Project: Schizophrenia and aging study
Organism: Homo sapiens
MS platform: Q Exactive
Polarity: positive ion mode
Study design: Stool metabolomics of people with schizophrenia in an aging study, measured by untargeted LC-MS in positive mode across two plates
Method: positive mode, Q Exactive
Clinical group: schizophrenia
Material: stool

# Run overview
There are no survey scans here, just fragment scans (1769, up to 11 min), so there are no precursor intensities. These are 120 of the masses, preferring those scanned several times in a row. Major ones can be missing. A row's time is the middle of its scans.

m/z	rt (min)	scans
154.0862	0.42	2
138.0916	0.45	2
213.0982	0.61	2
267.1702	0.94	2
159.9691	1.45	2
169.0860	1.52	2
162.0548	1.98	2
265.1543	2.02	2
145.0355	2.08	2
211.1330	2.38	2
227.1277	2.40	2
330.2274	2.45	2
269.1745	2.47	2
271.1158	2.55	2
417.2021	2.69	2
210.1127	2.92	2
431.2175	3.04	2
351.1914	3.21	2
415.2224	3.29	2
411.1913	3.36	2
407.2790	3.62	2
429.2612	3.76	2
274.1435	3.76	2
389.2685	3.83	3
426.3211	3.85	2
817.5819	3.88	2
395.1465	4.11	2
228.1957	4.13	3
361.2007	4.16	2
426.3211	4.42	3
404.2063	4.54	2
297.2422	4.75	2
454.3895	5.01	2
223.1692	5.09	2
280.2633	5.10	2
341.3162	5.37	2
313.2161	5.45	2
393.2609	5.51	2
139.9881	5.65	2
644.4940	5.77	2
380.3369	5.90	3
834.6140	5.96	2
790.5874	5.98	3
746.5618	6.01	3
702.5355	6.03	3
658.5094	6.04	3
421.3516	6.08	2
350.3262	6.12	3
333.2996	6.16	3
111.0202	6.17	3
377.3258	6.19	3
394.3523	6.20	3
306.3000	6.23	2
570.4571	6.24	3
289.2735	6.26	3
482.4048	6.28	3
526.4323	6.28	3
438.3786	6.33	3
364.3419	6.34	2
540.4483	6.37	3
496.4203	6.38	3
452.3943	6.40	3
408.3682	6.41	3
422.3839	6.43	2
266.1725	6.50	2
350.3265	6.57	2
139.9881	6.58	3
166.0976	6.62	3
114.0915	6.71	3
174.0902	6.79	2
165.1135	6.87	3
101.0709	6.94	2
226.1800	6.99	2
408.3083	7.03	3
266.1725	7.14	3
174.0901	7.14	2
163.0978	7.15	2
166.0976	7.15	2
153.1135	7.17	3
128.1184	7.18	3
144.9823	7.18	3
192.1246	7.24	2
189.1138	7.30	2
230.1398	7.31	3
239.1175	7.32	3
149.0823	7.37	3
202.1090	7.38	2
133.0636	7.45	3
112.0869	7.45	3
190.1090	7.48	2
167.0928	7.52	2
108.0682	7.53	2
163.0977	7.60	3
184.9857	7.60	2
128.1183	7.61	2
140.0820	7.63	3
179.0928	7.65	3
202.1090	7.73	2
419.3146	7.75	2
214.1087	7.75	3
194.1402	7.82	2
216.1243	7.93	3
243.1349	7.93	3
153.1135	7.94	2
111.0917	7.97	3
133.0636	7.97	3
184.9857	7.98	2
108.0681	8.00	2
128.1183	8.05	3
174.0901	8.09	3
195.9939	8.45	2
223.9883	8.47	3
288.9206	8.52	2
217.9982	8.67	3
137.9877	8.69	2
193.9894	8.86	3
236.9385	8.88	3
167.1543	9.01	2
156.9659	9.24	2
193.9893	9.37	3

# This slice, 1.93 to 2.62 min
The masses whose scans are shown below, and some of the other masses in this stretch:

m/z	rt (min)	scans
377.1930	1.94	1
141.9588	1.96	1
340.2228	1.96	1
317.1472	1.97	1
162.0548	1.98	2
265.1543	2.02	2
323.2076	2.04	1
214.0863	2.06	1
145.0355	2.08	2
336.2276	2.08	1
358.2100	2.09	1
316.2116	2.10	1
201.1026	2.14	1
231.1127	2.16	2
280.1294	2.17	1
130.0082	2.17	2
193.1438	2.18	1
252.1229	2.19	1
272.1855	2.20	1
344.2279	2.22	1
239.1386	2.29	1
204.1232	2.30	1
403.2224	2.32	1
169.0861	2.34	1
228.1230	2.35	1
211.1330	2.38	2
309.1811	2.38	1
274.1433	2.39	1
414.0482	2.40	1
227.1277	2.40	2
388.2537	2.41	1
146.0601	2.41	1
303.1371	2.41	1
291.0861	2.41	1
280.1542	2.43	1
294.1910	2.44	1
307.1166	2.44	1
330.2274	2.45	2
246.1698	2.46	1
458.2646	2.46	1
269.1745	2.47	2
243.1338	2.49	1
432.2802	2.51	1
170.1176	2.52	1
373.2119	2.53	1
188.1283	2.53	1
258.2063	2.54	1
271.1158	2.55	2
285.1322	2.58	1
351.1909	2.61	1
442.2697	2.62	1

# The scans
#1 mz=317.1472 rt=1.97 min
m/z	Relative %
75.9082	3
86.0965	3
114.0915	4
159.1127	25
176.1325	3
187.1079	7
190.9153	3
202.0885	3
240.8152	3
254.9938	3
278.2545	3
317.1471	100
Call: Best ion formula, uncertain: C15H22N2NaO4+. This ion alone may not settle the call. Confidence 0.76.
Fragment ions: m/z 86.0965 C5H12N+; m/z 114.0915 C6H12NO+; m/z 159.1127 C7H15N2O2+; m/z 187.1079 C8H15N2O3+; m/z 317.1471 precursor

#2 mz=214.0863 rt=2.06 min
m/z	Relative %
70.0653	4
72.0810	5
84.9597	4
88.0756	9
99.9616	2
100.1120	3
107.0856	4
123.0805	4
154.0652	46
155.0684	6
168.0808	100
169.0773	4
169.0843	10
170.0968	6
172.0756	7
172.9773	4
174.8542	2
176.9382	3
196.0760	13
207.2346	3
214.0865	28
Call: Ion formula C13H12NO2+; adduct and structure open. Confidence 1.00.
Fragment ions: m/z 154.0652 C11H8N+ loss of C2H4O2; m/z 168.0808 C12H10N+ loss of CH2O2; m/z 170.0968 C12H12N+ loss of CO2; m/z 172.0756 C11H10NO+ loss of C2H2O; m/z 196.0760 C13H10NO+ loss of H2O; m/z 214.0865 precursor

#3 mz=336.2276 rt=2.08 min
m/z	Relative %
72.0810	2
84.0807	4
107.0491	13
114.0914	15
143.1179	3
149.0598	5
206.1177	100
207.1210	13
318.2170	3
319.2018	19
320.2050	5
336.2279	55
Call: Ion C18H30N3O3+, likely [M+H]+ of C18H29N3O3; structure open. Confidence 0.97. Likely class: Phenols.
Fragment ions: m/z 107.0491 C7H7O+; m/z 114.0914 C6H12NO+; m/z 149.0598 C9H9O2+; m/z 206.1177 C12H16NO2+; m/z 319.2018 C18H27N2O3+ loss of NH3; m/z 336.2279 precursor
Possible structures for C18H29N3O3 [M+H]+ (probability): CC(=O)NCCCCNCCCNC(=O)CCc1ccc(O)cc1 (in silico): 22%; none of these: 78%

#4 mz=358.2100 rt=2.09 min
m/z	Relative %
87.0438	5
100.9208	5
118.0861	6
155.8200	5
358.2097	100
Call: Appears at about the same time as scan 3, and together they fit one molecule, C18H29N3O3, as [M+H]+ there and [M+Na]+ here. The ion is then C18H29N3NaO3+.
Fragment ions: m/z 87.0438 C4H7O2+; m/z 118.0861 C5H12NO2+; m/z 358.2097 precursor

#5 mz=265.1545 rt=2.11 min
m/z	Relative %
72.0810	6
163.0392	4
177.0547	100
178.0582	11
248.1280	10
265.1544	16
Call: C14H20N2O3, seen as [M+H]+; assigned to Feruloylputrescine, COc1cc(C=CC(=O)NCCCCN)ccc1O. Confidence 0.97. Likely class: Cinnamic acids and derivatives.
Fragment ions: m/z 72.0810 C4H10N+ from *CCCCN; m/z 177.0547 C10H9O3+ feruloyl acylium; m/z 248.1280 C14H18NO3+ loss of NH3; m/z 265.1544 precursor
Possible structures for C14H20N2O3 [M+H]+ (probability): Feruloylputrescine, COc1cc(C=CC(=O)NCCCCN)ccc1O: 97%; none of these: 3%

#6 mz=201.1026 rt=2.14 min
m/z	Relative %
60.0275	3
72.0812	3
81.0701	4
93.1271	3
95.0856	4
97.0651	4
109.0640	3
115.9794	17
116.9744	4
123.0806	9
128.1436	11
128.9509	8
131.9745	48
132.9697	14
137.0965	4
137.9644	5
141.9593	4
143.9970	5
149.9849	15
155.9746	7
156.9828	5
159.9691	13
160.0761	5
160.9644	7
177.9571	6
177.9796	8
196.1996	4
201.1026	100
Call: Low-mass fragments fit 137.0965 C9H13O+, 123.0806 C8H11O+, 97.0651 C6H9O+, 95.0856 C7H11+, 81.0701 C6H9+.

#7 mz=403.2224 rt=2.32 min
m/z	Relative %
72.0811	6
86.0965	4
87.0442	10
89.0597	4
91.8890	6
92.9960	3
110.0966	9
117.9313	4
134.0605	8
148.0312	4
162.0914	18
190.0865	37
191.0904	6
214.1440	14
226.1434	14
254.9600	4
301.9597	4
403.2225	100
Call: Best ion formula, uncertain: C22H31N2O5+. Confidence 0.78.
Fragment ions: m/z 72.0811 C4H10N+; m/z 86.0965 C5H12N+; m/z 87.0442 C4H7O2+; m/z 110.0966 C7H12N+; m/z 134.0605 C8H8NO+; m/z 162.0914 C10H12NO+; m/z 190.0865 C11H12NO2+; m/z 214.1440 C11H20NO3+; m/z 226.1434 C12H20NO3+; m/z 403.2225 precursor

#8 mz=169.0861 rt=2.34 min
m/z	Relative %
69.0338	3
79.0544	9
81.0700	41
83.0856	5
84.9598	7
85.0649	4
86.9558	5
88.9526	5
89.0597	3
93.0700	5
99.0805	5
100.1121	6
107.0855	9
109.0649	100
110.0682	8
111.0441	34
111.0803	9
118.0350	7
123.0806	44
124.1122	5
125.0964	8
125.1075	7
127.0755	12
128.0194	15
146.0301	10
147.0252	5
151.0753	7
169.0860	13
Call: Ion formula C9H13O3+; adduct and structure open. Confidence 1.00.
Fragment ions: m/z 79.0544 C6H7+ loss of C3H6O3; m/z 81.0700 C6H9+ loss of C3H4O3; m/z 83.0856 C6H11+ loss of C3H2O3; m/z 93.0700 C7H9+ loss of C2H4O3; m/z 99.0805 C6H11O+ loss of C3H2O2; m/z 107.0855 C8H11+ loss of CH2O3; m/z 109.0649 C7H9O+ loss of C2H4O2; m/z 111.0441 C6H7O2+ loss of C3H6O; m/z 111.0803 C7H11O+ loss of C2H2O2; m/z 123.0806 C8H11O+ loss of CH2O2; m/z 125.0964 C8H13O+ loss of CO2; m/z 127.0755 C7H11O2+ loss of C2H2O; m/z 151.0753 C9H11O2+ loss of H2O; m/z 169.0860 precursor

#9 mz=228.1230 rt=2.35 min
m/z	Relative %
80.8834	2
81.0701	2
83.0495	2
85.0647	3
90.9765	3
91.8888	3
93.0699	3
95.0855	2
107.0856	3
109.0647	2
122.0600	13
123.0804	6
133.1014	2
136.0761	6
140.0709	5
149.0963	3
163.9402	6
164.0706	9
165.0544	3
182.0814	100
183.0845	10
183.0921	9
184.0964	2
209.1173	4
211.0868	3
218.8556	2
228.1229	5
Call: Ion formula C11H18NO4+; adduct and structure open. Confidence 0.99.
Fragment ions: m/z 122.0600 C7H8NO+; m/z 123.0804 C8H11O+; m/z 136.0761 C8H10NO+ loss of C3H8O3; m/z 140.0709 C7H10NO2+ loss of C4H8O2; m/z 164.0706 C9H10NO2+; m/z 182.0814 C9H12NO3+ loss of C2H6O; m/z 228.1229 precursor

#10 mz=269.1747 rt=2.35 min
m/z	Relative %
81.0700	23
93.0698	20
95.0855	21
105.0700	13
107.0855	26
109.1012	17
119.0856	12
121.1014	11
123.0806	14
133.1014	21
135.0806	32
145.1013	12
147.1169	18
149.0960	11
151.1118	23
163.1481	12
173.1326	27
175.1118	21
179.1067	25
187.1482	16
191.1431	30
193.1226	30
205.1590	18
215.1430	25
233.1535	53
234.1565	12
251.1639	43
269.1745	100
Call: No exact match. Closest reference: Dihydroartemisinin, CC1CCC2C(C)C(O)OC3OC4(C)CCC1C32OO4 ([M+H-H2O]+ 267.1591), shifted by +2.0157 (+H2). That gives C15H25O4+. The formula is firmer than the structure.
Fragment ions: m/z 81.0700 C6H9+; m/z 93.0698 C7H9+; m/z 95.0855 C7H11+; m/z 105.0700 C8H9+; m/z 107.0855 C8H11+; m/z 109.1012 C8H13+; m/z 119.0856 C9H11+; m/z 121.1014 C9H13+; m/z 123.0806 C8H11O+; m/z 133.1014 C10H13+; m/z 135.0806 C9H11O+; m/z 145.1013 C11H13+; m/z 147.1169 C11H15+; m/z 149.0960 C10H13O+; m/z 151.1118 C10H15O+; m/z 163.1481 C12H19+; m/z 173.1326 C13H17+; m/z 175.1118 C12H15O+; m/z 187.1482 C14H19+; m/z 191.1431 C13H19O+ loss of C2H6O3; m/z 193.1226 C12H17O2+ loss of C3H8O2; m/z 205.1590 C14H21O+ loss of CH2O2 + H2O; m/z 215.1430 C15H19O+ loss of 3 H2O; m/z 233.1535 C15H21O2+ loss of 2 H2O; m/z 251.1639 C15H23O3+ loss of H2O; m/z 269.1745 precursor

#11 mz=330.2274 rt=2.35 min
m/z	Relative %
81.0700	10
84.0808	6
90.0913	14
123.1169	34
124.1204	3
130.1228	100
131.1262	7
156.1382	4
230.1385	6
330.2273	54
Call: Ion C17H32NO5+, likely [M+H]+ of C17H31NO5; structure open. Confidence 0.98.
Fragment ions: m/z 81.0700 C6H9+; m/z 84.0808 C5H10N+; m/z 90.0913 C4H12NO+; m/z 123.1169 C9H15+; m/z 130.1228 C7H16NO+; m/z 230.1385 C11H20NO4+; m/z 330.2273 precursor

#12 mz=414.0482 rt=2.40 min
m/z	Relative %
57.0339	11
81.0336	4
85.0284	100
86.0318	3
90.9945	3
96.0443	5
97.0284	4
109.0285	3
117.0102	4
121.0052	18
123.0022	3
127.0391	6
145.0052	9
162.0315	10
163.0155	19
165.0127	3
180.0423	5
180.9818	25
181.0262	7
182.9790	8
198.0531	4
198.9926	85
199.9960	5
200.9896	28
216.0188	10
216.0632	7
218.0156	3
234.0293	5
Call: Formula C12H19Cl3O8, ion [M+NH4]+. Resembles Sucralose (C1(CCl)OC(CCl)(OC2OC(CO)C(Cl)C(O)C2O)C(O)C1O) but not peak for peak; possibly an isomer. Class: Organic oxygen compounds / Organooxygen compounds.
Fragment ions: m/z 85.0284 C4H5O2+; m/z 121.0052 C4H6ClO2+; m/z 127.0391 C6H7O3+; m/z 145.0052 C6H6ClO2+; m/z 162.0315 C6H9ClNO2+; m/z 163.0155 C6H8ClO3+; m/z 180.0423 C6H11ClNO3+; m/z 180.9818 C6H7Cl2O2+; m/z 198.9926 C6H9Cl2O3+

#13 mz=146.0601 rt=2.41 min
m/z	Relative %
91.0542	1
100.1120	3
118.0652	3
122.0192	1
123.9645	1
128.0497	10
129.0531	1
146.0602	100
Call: Ion formula C9H8NO+; adduct and structure open. Confidence 0.99.
Fragment ions: m/z 91.0542 C7H7+ loss of C2HNO; m/z 118.0652 C8H8N+ loss of CO; m/z 128.0497 C9H6N+ loss of H2O; m/z 146.0602 precursor

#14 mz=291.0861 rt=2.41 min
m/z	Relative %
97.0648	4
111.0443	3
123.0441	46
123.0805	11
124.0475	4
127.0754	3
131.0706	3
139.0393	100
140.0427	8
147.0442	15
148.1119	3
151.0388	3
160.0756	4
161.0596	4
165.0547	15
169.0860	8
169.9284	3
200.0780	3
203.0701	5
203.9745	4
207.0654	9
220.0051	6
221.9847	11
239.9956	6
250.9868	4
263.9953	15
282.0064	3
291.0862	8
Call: Formula C15H14O6, ion [M+H]+. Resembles epicatechin (Oc1cc(O)c2c(c1)OC(c1ccc(O)c(O)c1)C(O)C2) but not peak for peak; possibly an isomer. Ambiguous: 3`,4,4`,5,7-Pentahydroxyflavan (Oc1cc(O)c2c(c1)OC(c1ccc(O)c(O)c1)CC2O) fits too. Compound class: Phenylpropanoids and polyketides > Flavonoids.
Fragment ions: m/z 123.0441 C7H7O2+; m/z 139.0393 C7H7O3+; m/z 147.0442 C9H7O2+; m/z 151.0388 C8H7O3+; m/z 161.0596 C10H9O2+; m/z 165.0547 C9H9O3+; m/z 207.0654 C11H11O4+ loss of C4H4O2; m/z 291.0862 precursor

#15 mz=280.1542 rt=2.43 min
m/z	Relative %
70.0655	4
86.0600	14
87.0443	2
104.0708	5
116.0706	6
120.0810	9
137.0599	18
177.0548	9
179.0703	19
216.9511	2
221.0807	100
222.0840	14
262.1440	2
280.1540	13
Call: Ion formula C15H22NO4+; adduct and structure open. Confidence 0.99.
Fragment ions: m/z 70.0655 C4H8N+; m/z 86.0600 C4H8NO+; m/z 104.0708 C4H10NO2+; m/z 116.0706 C5H10NO2+; m/z 120.0810 C8H10N+; m/z 137.0599 C8H9O2+; m/z 177.0548 C10H9O3+; m/z 179.0703 C10H11O3+; m/z 221.0807 C12H13O4+ loss of C3H9N; m/z 280.1540 precursor

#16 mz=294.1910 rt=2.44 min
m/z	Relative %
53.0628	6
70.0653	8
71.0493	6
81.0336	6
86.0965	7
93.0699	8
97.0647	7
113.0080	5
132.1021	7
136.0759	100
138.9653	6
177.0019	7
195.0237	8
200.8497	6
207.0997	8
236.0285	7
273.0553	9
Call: Ion formula C13H28NO6+; adduct and structure open. This ion alone may not settle the call. Confidence 0.93.
Fragment ions: m/z 70.0653 C4H8N+; m/z 71.0493 C4H7O+; m/z 81.0336 C5H5O+; m/z 86.0965 C5H12N+; m/z 93.0699 C7H9+; m/z 97.0647 C6H9O+; m/z 132.1021 C6H14NO2+; m/z 136.0759 C8H10NO+

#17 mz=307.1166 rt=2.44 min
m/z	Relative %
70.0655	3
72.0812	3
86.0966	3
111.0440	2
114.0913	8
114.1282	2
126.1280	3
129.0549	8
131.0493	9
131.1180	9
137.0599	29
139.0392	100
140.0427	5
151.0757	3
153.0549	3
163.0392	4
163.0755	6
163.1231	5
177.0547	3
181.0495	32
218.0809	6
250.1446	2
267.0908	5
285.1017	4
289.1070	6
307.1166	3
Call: Ion C16H19O6+, likely [M+H]+ of C16H18O6; structure open. Confidence 0.94.
Fragment ions: m/z 129.0549 C6H9O3+; m/z 131.0493 C9H7O+; m/z 137.0599 C8H9O2+; m/z 139.0392 C7H7O3+; m/z 163.0755 C10H11O2+; m/z 181.0495 C9H9O4+; m/z 289.1070 C16H17O5+ loss of H2O; m/z 307.1166 precursor
Possible structures for C16H18O6 [M+H]+ (probability): COc1cc(CC(O)Cc2c(O)cc(O)cc2O)ccc1O (in silico): 19%; none of these: 81%

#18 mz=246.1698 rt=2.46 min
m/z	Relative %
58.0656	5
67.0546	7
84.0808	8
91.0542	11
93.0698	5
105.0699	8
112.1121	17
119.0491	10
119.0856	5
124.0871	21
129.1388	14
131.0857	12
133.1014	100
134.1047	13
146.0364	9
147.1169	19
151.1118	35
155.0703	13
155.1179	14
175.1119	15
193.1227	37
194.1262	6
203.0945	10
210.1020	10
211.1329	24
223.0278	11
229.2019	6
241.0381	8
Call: Ion C12H24NO4+, likely [M+NH4]+ of C12H20O4; structure open. Confidence 0.96.
Fragment ions: m/z 67.0546 C5H7+; m/z 91.0542 C7H7+; m/z 93.0698 C7H9+; m/z 105.0699 C8H9+; m/z 119.0491 C8H7O+; m/z 119.0856 C9H11+; m/z 131.0857 C10H11+; m/z 133.1014 C10H13+; m/z 147.1169 C11H15+; m/z 151.1118 C10H15O+; m/z 175.1119 C12H15O+; m/z 193.1227 C12H17O2+ loss of 2 H2O + NH3; m/z 211.1329 C12H19O3+ loss of H2O + NH3
Possible structures for C12H20O4 [M+NH4]+ (probability): 11-hydroxy-9,10-dihydrojasmonic acid, CC(O)CCCC1C(=O)CCC1CC(=O)O: 18%; 12-hydroxy-9,10-dihydrojasmonic acid, O=C(O)CC1CCC(=O)C1CCCCCO: 3%; none of these: 79%

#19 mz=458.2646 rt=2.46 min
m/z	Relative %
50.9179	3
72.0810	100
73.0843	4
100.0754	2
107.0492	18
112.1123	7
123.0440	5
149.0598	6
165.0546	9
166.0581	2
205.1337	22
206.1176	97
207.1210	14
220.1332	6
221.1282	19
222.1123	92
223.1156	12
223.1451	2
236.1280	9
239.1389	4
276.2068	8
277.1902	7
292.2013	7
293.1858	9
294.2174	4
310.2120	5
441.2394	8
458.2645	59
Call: Ion C25H36N3O5+, likely [M+H]+ of C25H35N3O5; structure open. Confidence 0.99. Likely class: Phenols.
Fragment ions: m/z 72.0810 C4H10N+; m/z 107.0492 C7H7O+; m/z 112.1123 C7H14N+; m/z 123.0440 C7H7O2+; m/z 149.0598 C9H9O2+; m/z 165.0546 C9H9O3+; m/z 205.1337 C12H17N2O+; m/z 206.1176 C12H16NO2+; m/z 220.1332 C13H18NO2+; m/z 221.1282 C12H17N2O2+; m/z 222.1123 C12H16NO3+; m/z 236.1280 C13H18NO3+; m/z 276.2068 C16H26N3O+; m/z 277.1902 C16H25N2O2+; m/z 292.2013 C16H26N3O2+; m/z 293.1858 C16H25N2O3+; m/z 310.2120 C16H28N3O3+; m/z 441.2394 C25H33N2O5+ loss of NH3; m/z 458.2645 precursor
Possible structures for C25H35N3O5 [M+H]+ (probability): NCCCCN(CCCNC(=O)CCc1ccc(O)cc1)C(=O)CCc1ccc(O)c(O)c1 (in silico): 10%; NCCCCN(CCCNC(=O)CCc1ccc(O)c(O)c1)C(=O)CCc1ccc(O)cc1 (in silico): 6%; none of these: 84%

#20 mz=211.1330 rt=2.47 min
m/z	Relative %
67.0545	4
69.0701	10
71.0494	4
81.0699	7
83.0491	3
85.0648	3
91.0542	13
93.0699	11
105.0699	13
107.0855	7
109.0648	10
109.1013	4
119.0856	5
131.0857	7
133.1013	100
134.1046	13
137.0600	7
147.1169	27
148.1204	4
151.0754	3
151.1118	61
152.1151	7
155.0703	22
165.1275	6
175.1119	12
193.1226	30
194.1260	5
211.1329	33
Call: Comes out with scan 18, and the two masses fit one molecule, C12H20O4, as [M+NH4]+ there and [M+H-H2O]+ here. Going by this scan only: [M+H]+, C12H18O3, CCC=CCC1C(=O)CCC1CC(=O)O, Jasmonic acid [level 2].
Fragment ions: m/z 67.0545 C5H7+; m/z 69.0701 C5H9+ from *CC=CCC; m/z 71.0494 C4H7O+; m/z 81.0699 C6H9+; m/z 83.0491 C5H7O+; m/z 85.0648 C5H9O+; m/z 91.0542 C7H7+; m/z 93.0699 C7H9+; m/z 105.0699 C8H9+; m/z 107.0855 C8H11+; m/z 109.0648 C7H9O+; m/z 109.1013 C8H13+; m/z 119.0856 C9H11+ loss of C3H8O3; m/z 131.0857 C10H11+; m/z 133.1013 C10H13+ loss of C2H6O3; m/z 137.0600 C8H9O2+ loss of C4H10O; m/z 147.1169 C11H15+ loss of CH2O2 + H2O; m/z 151.0754 C9H11O2+ loss of C3H8O; m/z 151.1118 C10H15O+ from *C1CCC(=O)C1CC=CCC; m/z 155.0703 C8H11O3+ from *CC1C(=O)CCC1CC(=O)O; m/z 165.1275 C11H17O+ loss of CH2O2; m/z 175.1119 C12H15O+ loss of 2 H2O; m/z 193.1226 C12H17O2+ loss of H2O; m/z 211.1329 precursor

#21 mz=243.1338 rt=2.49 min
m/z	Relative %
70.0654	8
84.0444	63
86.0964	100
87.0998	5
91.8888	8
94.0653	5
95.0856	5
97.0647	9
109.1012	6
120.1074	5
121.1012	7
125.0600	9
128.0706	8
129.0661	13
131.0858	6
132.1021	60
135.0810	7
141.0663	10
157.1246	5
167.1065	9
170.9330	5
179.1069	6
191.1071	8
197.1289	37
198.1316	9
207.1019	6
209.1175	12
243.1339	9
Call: Ion C11H19N2O4+, likely [M+H]+ of C11H18N2O4; structure open. Confidence 0.88.
Fragment ions: m/z 70.0654 C4H8N+; m/z 84.0444 C4H6NO+; m/z 86.0964 C5H12N+; m/z 94.0653 C6H8N+; m/z 95.0856 C7H11+; m/z 97.0647 C6H9O+; m/z 109.1012 C8H13+; m/z 121.1012 C9H13+; m/z 125.0600 C7H9O2+; m/z 128.0706 C6H10NO2+; m/z 129.0661 C5H9N2O2+; m/z 131.0858 C10H11+; m/z 132.1021 C6H14NO2+; m/z 135.0810 C9H11O+; m/z 141.0663 C6H9N2O2+; m/z 167.1065 C10H15O2+ loss of CH4N2O2; m/z 197.1289 C10H17N2O2+ loss of CH2O2; m/z 243.1339 precursor
Possible structures for C11H18N2O4 [M+H]+ (probability): Pyroglutamylleucine, CC(C)CC(NC(=O)C1CCC(=O)N1)C(=O)O: 13%; CC(C)CC1NC(=O)C(CCC(=O)O)NC1=O: 3%; none of these: 84%

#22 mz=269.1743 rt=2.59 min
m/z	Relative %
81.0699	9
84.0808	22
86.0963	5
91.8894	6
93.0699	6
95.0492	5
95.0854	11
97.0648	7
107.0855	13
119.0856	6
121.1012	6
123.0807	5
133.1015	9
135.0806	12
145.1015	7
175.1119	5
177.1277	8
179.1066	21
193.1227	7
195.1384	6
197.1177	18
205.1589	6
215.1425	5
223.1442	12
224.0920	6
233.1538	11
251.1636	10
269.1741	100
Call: Precursor loses H2O to 251.1636, 2 H2O to 233.1538, 3 H2O to 215.1425, CH2O2 + H2O to 205.1589. Low-mass fragments fit 135.0806 C9H11O+, 133.1015 C10H13+, 123.0807 C8H11O+, 121.1012 C9H13+, 119.0856 C9H11+, 107.0855 C8H11+, 97.0648 C6H9O+, 95.0854 C7H11+, 95.0492 C6H7O+, 93.0699 C7H9+, 86.0963 C5H12N+, 84.0808 C5H10N+, 81.0699 C6H9+. Often a marker: 86.0963 (leucine or isoleucine immonium), 84.0808 (lysine or pipecolate immonium); isomers are possible.

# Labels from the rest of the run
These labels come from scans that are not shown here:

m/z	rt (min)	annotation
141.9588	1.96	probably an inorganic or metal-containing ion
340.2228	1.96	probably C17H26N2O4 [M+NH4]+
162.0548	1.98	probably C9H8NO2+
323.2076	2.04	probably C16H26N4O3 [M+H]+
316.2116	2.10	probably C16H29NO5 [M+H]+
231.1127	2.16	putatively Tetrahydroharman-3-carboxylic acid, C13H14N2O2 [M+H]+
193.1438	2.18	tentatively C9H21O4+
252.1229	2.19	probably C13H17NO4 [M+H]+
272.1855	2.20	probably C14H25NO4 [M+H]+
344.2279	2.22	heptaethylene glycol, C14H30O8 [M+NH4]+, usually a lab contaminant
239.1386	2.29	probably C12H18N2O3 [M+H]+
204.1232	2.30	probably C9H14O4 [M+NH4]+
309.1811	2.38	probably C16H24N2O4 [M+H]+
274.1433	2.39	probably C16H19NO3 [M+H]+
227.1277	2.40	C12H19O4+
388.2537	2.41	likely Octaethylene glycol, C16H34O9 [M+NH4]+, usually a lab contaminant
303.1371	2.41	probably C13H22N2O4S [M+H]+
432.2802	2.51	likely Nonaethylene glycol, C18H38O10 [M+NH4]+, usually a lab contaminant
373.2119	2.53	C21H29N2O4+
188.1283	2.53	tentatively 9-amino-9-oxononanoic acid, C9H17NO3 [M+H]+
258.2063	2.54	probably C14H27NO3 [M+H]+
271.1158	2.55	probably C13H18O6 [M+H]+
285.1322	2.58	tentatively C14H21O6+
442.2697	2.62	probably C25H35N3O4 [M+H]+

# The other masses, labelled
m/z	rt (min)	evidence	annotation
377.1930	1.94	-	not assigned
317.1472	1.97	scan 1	tentatively C15H22N2NaO4+
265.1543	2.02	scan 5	Feruloylputrescine, C14H20N2O3 [M+H]+
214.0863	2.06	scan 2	C13H12NO2+
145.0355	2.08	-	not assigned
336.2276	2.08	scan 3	probably C18H29N3O3 [M+H]+
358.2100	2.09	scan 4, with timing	probably [M+Na]+ of the molecule that gives 336.2276 (C18H29N3O3)
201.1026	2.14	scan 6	not assigned
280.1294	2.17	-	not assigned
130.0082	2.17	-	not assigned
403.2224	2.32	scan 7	tentatively C22H31N2O5+
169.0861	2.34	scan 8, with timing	probably [M+H-H2O]+ of the molecule that gives 204.1232 (C9H14O4)
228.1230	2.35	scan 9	C11H18NO4+
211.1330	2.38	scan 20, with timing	putatively Jasmonic acid, C12H18O3 [M+H]+, though it may just be [M+H-H2O]+ of the molecule that gives 246.1698 (C12H20O4)
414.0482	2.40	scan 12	tentatively Sucralose or an isomer, C12H19Cl3O8 [M+NH4]+
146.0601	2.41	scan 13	C9H8NO+
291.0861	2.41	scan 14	tentatively epicatechin or an isomer, C15H14O6 [M+H]+
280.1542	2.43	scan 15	C15H22NO4+
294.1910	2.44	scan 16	probably C13H28NO6+
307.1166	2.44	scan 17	probably C16H18O6 [M+H]+
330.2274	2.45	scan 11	probably C17H31NO5 [M+H]+
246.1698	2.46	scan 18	probably C12H20O4 [M+NH4]+
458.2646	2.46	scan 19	probably C25H35N3O5 [M+H]+
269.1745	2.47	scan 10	C15H25O4+
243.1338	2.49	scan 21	probably C11H18N2O4 [M+H]+
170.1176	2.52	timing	probably [M+H-H2O]+ of the molecule that gives 188.1283 (tentatively 9-amino-9-oxononanoic acid)
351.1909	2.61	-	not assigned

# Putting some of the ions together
- At 2.08 min, 2 masses probably come from one molecule, C18H29N3O3: 336.2276 [M+H]+ and 358.2100 [M+Na]+.
- At 2.30 min, 2 masses probably come from one molecule, C9H14O4: 204.1232 [M+NH4]+ and 169.0861 [M+H-H2O]+.
- At 2.53 min, 2 masses probably come from one molecule, tentatively 9-amino-9-oxononanoic acid (C9H17NO3): 188.1283 [M+H]+ and 170.1176 [M+H-H2O]+.